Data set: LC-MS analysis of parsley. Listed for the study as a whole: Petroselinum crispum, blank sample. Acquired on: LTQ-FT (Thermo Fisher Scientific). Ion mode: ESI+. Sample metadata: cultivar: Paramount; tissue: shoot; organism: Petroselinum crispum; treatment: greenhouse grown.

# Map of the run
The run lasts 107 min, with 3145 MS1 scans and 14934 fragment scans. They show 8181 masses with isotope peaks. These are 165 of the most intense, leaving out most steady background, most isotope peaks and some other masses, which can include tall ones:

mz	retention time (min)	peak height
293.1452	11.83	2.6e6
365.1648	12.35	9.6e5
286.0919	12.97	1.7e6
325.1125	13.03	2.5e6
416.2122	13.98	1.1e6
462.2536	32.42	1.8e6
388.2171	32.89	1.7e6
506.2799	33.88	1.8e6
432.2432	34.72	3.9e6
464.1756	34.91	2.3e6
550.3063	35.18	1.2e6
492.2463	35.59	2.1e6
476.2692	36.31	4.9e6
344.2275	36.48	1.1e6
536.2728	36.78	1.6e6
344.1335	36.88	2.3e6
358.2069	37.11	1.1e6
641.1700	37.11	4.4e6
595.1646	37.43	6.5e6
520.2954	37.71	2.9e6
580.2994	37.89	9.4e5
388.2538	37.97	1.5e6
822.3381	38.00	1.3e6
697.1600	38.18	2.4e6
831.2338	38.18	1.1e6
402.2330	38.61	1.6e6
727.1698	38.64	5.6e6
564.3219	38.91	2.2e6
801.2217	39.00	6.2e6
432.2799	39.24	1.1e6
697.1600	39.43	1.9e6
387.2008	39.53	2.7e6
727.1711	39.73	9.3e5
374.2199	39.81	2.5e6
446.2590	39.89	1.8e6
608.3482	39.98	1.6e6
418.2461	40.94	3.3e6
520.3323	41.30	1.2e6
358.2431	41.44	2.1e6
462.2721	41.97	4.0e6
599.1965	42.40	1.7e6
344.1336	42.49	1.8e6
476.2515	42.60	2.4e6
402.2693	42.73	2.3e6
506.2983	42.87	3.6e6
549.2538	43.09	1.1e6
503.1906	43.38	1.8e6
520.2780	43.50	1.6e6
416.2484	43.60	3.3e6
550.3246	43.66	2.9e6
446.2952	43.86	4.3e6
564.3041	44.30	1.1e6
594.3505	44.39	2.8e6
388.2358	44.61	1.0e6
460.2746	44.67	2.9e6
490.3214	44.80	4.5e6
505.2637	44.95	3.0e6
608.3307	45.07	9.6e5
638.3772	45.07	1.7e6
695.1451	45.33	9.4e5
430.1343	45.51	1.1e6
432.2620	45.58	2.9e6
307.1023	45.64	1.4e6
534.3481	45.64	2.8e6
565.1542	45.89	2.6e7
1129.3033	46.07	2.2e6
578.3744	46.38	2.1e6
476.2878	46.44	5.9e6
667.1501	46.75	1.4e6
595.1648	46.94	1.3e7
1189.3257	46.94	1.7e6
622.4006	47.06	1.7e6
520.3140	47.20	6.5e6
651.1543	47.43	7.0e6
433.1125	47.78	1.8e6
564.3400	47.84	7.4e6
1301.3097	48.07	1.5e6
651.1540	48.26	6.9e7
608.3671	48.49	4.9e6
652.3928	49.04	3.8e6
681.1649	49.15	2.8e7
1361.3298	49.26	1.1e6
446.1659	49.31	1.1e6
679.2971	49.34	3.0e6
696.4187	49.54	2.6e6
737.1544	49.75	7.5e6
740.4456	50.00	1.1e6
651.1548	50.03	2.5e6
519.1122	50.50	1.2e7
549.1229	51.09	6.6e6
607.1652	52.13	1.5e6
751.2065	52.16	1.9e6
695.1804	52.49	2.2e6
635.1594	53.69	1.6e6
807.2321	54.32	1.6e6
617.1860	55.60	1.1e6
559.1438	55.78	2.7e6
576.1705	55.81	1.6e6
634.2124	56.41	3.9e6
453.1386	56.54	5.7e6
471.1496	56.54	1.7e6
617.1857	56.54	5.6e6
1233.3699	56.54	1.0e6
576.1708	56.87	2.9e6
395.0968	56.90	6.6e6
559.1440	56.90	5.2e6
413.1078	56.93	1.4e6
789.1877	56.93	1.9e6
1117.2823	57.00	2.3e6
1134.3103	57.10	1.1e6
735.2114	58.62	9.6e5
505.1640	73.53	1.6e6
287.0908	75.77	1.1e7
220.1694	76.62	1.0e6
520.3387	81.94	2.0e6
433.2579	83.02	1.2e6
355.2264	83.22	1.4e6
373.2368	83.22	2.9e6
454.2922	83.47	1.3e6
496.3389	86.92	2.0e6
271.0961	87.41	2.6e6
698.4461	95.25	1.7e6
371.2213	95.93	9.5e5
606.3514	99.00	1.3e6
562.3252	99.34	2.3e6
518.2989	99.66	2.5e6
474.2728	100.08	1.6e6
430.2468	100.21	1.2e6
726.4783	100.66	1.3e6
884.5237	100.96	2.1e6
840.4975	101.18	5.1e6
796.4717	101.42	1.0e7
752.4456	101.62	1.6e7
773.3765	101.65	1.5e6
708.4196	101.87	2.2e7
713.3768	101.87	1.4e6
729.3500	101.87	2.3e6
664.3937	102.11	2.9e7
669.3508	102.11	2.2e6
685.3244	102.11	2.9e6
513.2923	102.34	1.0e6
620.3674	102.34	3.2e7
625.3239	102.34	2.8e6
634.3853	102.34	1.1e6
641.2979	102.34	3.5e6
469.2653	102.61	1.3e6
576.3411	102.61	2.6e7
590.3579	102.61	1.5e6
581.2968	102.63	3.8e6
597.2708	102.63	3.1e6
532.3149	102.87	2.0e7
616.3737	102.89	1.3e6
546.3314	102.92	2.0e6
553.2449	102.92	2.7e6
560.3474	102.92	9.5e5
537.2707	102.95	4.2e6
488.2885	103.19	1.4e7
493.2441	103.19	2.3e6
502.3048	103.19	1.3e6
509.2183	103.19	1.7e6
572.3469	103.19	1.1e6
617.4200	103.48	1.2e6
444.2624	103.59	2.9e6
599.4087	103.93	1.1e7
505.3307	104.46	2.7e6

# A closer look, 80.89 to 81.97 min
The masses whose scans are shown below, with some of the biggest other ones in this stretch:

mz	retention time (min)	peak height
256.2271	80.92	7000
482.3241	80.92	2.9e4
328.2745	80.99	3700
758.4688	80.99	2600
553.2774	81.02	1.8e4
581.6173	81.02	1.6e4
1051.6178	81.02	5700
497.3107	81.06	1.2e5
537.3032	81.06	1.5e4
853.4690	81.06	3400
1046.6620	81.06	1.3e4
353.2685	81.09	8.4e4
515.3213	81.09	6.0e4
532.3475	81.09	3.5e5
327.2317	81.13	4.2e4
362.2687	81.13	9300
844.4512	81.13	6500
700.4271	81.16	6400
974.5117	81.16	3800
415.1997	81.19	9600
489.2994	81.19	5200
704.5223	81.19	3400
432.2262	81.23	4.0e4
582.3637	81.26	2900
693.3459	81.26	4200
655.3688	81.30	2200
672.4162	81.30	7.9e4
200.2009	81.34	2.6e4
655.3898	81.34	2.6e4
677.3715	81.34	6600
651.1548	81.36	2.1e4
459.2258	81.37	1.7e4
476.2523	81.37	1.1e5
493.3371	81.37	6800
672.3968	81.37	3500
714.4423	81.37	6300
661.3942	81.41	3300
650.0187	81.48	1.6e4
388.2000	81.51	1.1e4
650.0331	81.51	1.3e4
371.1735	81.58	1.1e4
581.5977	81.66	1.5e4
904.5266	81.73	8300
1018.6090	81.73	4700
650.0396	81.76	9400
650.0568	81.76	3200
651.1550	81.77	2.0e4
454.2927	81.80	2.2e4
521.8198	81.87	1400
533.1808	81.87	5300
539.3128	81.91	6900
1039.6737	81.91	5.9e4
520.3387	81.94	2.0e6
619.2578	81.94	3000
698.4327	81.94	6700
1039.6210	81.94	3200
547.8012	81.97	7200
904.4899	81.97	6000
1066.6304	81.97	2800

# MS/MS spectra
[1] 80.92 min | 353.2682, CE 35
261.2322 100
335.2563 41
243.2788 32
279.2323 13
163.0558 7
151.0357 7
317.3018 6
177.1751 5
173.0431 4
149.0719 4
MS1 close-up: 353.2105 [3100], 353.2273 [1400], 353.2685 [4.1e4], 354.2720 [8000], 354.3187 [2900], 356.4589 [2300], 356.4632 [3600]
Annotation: The ion is C21H37O4+. This scan alone may not settle the call. Much of the strong signal is not assigned to this ion.

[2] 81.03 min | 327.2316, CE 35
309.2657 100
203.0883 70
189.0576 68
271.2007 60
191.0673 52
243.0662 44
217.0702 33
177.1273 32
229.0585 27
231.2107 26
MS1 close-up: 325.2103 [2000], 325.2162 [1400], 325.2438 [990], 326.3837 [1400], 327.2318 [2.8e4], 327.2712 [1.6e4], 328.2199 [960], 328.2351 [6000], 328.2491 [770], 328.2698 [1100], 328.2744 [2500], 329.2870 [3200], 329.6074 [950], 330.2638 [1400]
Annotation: Ion formula probably C22H31O2+. Much of the strong signal is not assigned to this ion.

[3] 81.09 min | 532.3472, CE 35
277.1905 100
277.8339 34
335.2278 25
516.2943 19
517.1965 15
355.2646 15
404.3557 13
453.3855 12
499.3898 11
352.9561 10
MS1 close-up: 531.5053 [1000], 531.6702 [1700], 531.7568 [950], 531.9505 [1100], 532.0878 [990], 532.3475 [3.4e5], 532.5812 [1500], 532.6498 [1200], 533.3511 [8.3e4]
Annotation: Ion formula probably C27H50NO9+. This scan alone may not settle the call.

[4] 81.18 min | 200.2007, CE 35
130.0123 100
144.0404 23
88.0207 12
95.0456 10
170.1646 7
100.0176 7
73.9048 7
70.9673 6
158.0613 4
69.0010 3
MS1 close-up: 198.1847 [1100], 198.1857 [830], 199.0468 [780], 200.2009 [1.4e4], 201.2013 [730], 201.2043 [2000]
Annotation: Ion formula probably C12H26NO+. Much of the strong signal is not assigned to this ion.

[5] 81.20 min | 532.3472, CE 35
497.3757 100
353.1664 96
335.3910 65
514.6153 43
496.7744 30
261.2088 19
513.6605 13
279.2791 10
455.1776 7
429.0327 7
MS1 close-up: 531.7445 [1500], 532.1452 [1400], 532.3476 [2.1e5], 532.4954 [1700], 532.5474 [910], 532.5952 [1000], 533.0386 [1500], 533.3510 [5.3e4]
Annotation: Ion formula probably C27H50NO9+. This scan alone may not settle the call. Much of the strong signal is not assigned to this ion.

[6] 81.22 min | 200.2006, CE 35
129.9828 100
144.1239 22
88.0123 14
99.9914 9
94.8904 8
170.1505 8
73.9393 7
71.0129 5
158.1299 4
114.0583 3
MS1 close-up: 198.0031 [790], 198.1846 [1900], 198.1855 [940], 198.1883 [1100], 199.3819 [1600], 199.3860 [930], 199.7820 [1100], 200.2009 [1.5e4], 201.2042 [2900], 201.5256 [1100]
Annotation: Ion formula probably C12H26NO+. Much of the strong signal is not assigned to this ion.

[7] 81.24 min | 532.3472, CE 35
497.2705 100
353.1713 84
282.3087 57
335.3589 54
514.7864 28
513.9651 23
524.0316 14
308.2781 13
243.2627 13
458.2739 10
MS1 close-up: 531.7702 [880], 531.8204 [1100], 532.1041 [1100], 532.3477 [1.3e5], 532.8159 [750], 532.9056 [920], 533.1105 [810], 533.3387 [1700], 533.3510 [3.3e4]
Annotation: Ion formula probably C27H50NO9+. This scan alone may not settle the call. Much of the strong signal is not assigned to this ion.

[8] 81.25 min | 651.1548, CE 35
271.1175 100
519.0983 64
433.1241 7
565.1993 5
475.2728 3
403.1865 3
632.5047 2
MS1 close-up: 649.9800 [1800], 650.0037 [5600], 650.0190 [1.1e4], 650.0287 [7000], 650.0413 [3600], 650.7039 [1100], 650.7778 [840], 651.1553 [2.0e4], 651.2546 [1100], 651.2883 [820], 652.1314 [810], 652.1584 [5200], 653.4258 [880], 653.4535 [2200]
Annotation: The ion is C29H31O17+. This scan alone may not settle the call. Estimated probability 0.98.
Annotated peaks:
- 519.0983: C20H23O16+ (loss of C9H8O)
- 271.1175: C13H19O6+

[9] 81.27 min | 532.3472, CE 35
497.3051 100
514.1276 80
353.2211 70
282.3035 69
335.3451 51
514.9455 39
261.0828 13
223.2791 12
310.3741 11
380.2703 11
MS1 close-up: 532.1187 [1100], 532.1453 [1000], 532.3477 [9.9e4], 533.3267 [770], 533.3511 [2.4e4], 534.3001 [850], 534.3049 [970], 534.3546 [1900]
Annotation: Ion formula probably C27H50NO9+. This scan alone may not settle the call. Much of the strong signal is not assigned to this ion.

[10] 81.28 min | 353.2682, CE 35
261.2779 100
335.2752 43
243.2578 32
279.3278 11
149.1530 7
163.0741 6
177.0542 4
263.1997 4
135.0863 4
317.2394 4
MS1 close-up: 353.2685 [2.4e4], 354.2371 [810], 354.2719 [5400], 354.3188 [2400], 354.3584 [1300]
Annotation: The ion is C21H37O4+. This scan alone may not settle the call.

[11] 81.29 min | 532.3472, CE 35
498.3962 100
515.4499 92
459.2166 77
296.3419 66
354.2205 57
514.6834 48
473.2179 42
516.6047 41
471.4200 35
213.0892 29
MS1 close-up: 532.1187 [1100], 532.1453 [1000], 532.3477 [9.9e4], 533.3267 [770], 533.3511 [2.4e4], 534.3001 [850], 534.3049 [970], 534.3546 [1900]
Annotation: Ion formula probably C27H50NO9+. This scan alone may not settle the call. Much of the strong signal is not assigned to this ion.

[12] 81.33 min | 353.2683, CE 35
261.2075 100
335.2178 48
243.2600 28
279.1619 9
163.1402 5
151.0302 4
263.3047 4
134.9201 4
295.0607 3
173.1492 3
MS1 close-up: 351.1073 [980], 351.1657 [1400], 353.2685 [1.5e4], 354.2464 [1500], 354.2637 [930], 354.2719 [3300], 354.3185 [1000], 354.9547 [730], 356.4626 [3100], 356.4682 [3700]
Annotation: The ion is C21H37O4+. This scan alone may not settle the call.

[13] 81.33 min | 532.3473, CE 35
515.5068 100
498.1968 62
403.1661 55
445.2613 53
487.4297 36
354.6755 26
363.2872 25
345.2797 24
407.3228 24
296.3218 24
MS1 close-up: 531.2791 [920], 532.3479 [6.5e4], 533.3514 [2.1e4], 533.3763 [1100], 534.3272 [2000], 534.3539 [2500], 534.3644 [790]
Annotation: Ion formula probably C27H50NO9+. This scan alone may not settle the call. Much of the strong signal is not assigned to this ion.

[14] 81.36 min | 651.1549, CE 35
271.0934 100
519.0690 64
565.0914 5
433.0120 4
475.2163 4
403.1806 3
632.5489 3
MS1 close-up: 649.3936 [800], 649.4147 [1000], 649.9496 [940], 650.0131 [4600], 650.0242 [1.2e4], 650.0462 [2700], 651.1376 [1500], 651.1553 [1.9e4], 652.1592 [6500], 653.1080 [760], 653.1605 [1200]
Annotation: The ion is C29H31O17+. This scan alone may not settle the call. Much of the strong signal is not assigned to this ion.

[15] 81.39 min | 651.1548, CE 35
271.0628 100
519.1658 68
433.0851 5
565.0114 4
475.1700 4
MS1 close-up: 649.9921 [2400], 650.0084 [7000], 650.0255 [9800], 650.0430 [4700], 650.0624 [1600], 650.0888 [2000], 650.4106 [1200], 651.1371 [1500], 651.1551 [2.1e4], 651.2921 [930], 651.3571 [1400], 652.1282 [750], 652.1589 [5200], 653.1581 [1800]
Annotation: The ion is C29H31O17+. This scan alone may not settle the call.

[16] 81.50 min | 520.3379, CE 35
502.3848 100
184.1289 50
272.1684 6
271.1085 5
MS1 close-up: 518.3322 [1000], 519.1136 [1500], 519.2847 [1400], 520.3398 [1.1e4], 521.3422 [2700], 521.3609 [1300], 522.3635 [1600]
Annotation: Ion formula probably C26H51NO7P+. This scan alone may not settle the call. Much of the strong signal is not assigned to this ion.

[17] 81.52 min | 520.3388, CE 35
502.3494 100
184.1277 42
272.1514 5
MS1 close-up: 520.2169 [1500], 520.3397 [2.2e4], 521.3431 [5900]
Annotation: Ion formula probably C26H51NO7P+. This scan alone may not settle the call. Much of the strong signal is not assigned to this ion.

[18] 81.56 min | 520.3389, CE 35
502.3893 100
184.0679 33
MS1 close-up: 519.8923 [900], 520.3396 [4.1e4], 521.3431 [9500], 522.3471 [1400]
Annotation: Ion formula probably C26H51NO7P+. Much of the strong signal is not assigned to this ion.

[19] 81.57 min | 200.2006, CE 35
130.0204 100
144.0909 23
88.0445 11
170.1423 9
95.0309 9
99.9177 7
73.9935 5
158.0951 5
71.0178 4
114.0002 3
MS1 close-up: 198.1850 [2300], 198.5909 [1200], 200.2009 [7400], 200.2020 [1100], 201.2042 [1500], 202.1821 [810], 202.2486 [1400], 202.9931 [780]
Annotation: Ion formula probably C12H26NO+. Much of the strong signal is not assigned to this ion.

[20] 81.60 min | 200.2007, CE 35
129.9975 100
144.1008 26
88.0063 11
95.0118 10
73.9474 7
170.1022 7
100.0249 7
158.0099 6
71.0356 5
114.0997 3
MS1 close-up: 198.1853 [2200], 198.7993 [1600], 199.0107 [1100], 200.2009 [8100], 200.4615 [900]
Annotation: Ion formula probably C12H26NO+. Much of the strong signal is not assigned to this ion.

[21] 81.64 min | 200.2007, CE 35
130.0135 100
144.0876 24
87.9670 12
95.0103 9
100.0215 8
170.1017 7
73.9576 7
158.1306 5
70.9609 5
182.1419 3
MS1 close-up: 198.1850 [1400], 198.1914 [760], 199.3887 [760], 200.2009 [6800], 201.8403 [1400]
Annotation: Ion formula probably C12H26NO+. Much of the strong signal is not assigned to this ion.

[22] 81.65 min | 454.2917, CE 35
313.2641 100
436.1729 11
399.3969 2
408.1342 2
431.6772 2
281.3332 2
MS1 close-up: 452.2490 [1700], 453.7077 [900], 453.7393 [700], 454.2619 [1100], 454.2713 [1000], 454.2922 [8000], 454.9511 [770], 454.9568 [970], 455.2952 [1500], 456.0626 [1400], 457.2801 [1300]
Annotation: Tentatively the lipid LPA 18:1 (C21H41O7P, [M+NH4]+). This scan alone may not settle the call. Estimated probability 0.52.

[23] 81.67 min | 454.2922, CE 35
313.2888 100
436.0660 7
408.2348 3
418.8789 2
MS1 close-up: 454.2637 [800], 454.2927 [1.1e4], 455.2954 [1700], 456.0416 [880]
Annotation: Ion formula probably C21H45NO7P+. Estimated probability 0.71. Class: Glycerophospholipids.

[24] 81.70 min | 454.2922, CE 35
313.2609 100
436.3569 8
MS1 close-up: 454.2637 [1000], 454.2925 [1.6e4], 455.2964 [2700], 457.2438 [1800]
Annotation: Ion formula probably C21H45NO7P+. Estimated probability 0.64.

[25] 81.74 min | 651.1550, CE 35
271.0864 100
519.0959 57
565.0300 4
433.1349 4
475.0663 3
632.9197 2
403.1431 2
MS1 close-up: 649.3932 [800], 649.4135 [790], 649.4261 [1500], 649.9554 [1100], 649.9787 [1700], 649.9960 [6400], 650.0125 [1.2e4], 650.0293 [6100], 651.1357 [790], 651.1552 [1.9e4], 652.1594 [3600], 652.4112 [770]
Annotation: The ion is C29H31O17+. This scan alone may not settle the call. Much of the strong signal is not assigned to this ion.

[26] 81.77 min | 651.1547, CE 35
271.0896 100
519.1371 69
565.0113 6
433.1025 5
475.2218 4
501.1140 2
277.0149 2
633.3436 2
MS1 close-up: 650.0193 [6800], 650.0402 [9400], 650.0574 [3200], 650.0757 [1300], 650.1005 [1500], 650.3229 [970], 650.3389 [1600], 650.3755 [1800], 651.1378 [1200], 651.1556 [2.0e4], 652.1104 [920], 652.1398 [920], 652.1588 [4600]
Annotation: The ion is C29H31O17+. This scan alone may not settle the call. Much of the strong signal is not assigned to this ion.

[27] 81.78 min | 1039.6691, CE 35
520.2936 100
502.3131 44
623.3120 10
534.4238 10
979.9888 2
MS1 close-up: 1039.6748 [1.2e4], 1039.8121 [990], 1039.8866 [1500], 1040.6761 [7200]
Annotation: Ion formula probably C52H101N2O14P2+. Another ion of the same compound would help confirm this. Much of the strong signal is not assigned to this ion.

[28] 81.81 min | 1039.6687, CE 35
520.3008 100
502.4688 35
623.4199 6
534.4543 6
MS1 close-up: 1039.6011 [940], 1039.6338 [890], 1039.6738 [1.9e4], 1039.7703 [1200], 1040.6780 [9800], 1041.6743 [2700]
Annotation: Ion formula probably C52H101N2O14P2+. Another ion of the same compound would help confirm this. Much of the strong signal is not assigned to this ion.

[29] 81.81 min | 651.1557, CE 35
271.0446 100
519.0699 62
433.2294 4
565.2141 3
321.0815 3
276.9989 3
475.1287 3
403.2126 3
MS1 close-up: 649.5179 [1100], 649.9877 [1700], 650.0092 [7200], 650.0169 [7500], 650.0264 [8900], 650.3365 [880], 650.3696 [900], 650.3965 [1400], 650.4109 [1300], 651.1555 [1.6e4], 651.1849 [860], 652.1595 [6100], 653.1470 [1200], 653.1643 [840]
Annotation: The ion is C29H31O17+. This scan alone may not settle the call. Estimated probability 0.98.
Annotated peaks:
- 271.0446: C11H11O8+

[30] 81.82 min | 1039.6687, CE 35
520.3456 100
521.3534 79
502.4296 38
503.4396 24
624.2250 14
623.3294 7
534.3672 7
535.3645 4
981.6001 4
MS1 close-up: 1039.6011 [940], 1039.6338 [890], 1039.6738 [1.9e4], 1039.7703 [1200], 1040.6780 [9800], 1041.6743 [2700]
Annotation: Ion formula probably C52H101N2O14P2+. Another ion of the same compound would help confirm this. Much of the strong signal is not assigned to this ion.

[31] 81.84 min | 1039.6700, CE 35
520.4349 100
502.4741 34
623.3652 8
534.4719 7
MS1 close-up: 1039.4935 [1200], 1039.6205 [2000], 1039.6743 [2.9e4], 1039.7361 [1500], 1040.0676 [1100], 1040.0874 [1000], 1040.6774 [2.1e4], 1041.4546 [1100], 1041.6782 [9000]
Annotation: Ion formula probably C52H101N2O14P2+. Another ion of the same compound would help confirm this. Much of the strong signal is not assigned to this ion.

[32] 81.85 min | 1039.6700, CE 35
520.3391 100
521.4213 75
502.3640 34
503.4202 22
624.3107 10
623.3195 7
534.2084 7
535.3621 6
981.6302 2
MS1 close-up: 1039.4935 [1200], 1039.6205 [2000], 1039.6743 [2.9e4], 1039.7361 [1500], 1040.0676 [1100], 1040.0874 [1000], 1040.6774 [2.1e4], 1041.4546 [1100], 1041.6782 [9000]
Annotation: Ion formula probably C52H101N2O14P2+. Another ion of the same compound would help confirm this. Much of the strong signal is not assigned to this ion.

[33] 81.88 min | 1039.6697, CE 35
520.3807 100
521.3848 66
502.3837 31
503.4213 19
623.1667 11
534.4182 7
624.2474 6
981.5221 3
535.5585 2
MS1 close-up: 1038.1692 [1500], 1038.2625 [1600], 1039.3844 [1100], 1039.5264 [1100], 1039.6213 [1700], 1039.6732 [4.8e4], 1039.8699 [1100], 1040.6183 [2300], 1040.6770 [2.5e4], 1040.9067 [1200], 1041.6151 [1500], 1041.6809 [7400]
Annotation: Ion formula probably C52H101N2O14P2+. Another ion of the same compound would help confirm this. Much of the strong signal is not assigned to this ion.

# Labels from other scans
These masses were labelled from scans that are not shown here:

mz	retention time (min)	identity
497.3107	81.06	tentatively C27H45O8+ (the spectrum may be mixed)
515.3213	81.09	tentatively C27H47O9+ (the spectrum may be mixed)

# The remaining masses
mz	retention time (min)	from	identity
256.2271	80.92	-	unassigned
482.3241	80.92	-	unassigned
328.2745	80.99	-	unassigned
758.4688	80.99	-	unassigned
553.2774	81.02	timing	probably [M+K]+ of the molecule that gives 532.3475 (tentatively C27H46O9)
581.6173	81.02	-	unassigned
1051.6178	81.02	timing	probably [2M+Na]+ of the molecule that gives 532.3475 (tentatively C27H46O9)
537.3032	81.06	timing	probably [M+Na]+ of the molecule that gives 532.3475 (tentatively C27H46O9)
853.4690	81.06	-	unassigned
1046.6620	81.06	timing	probably [2M+NH4]+ of the molecule that gives 532.3475 (tentatively C27H46O9)
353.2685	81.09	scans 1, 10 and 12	probably C21H37O4+ (the spectrum may be mixed)
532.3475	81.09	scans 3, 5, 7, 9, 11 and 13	tentatively C27H50NO9+, which with 537.3032, 553.2774, 1051.6178 and 1046.6620 fits [M+NH4]+ of C27H46O9
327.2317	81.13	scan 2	tentatively C22H31O2+ (the spectrum may be mixed)
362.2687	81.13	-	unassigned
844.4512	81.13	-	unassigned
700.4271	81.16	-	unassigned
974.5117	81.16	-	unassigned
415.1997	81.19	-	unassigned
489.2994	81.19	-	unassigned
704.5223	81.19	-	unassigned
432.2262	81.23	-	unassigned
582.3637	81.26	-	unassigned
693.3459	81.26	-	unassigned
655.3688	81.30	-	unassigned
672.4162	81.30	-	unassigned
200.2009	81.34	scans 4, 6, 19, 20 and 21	tentatively C12H26NO+ (the spectrum may be mixed)
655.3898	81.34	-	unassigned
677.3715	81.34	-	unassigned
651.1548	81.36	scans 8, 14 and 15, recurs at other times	probably C29H31O17+ (perhaps background, or a peak's tail)
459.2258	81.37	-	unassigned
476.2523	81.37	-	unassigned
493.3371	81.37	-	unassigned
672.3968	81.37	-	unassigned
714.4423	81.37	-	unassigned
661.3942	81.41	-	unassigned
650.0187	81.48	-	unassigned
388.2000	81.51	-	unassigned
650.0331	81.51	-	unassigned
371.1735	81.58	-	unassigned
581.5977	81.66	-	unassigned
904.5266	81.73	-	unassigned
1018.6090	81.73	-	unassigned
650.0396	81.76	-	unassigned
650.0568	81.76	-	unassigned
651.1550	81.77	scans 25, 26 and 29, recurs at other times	probably C29H31O17+ (the spectrum may be mixed) (perhaps background, or a peak's tail)
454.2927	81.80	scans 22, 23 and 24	tentatively LPA 18:1, C21H41O7P [M+NH4]+
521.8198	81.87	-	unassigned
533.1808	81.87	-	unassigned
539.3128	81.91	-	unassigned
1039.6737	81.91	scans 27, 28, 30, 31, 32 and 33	tentatively C52H101N2O14P2+ (the spectrum may be mixed)
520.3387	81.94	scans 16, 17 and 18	tentatively C26H51NO7P+ (the spectrum may be mixed)
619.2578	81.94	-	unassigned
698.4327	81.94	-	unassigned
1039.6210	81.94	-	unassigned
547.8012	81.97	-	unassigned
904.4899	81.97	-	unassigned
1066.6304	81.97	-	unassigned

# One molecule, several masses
- At 81.09 min, 5 masses probably come from one molecule, C27H46O9: 532.3475 [M+NH4]+, 537.3032 [M+Na]+, 553.2774 [M+K]+, 1051.6178 [2M+Na]+ and 1046.6620 [2M+NH4]+.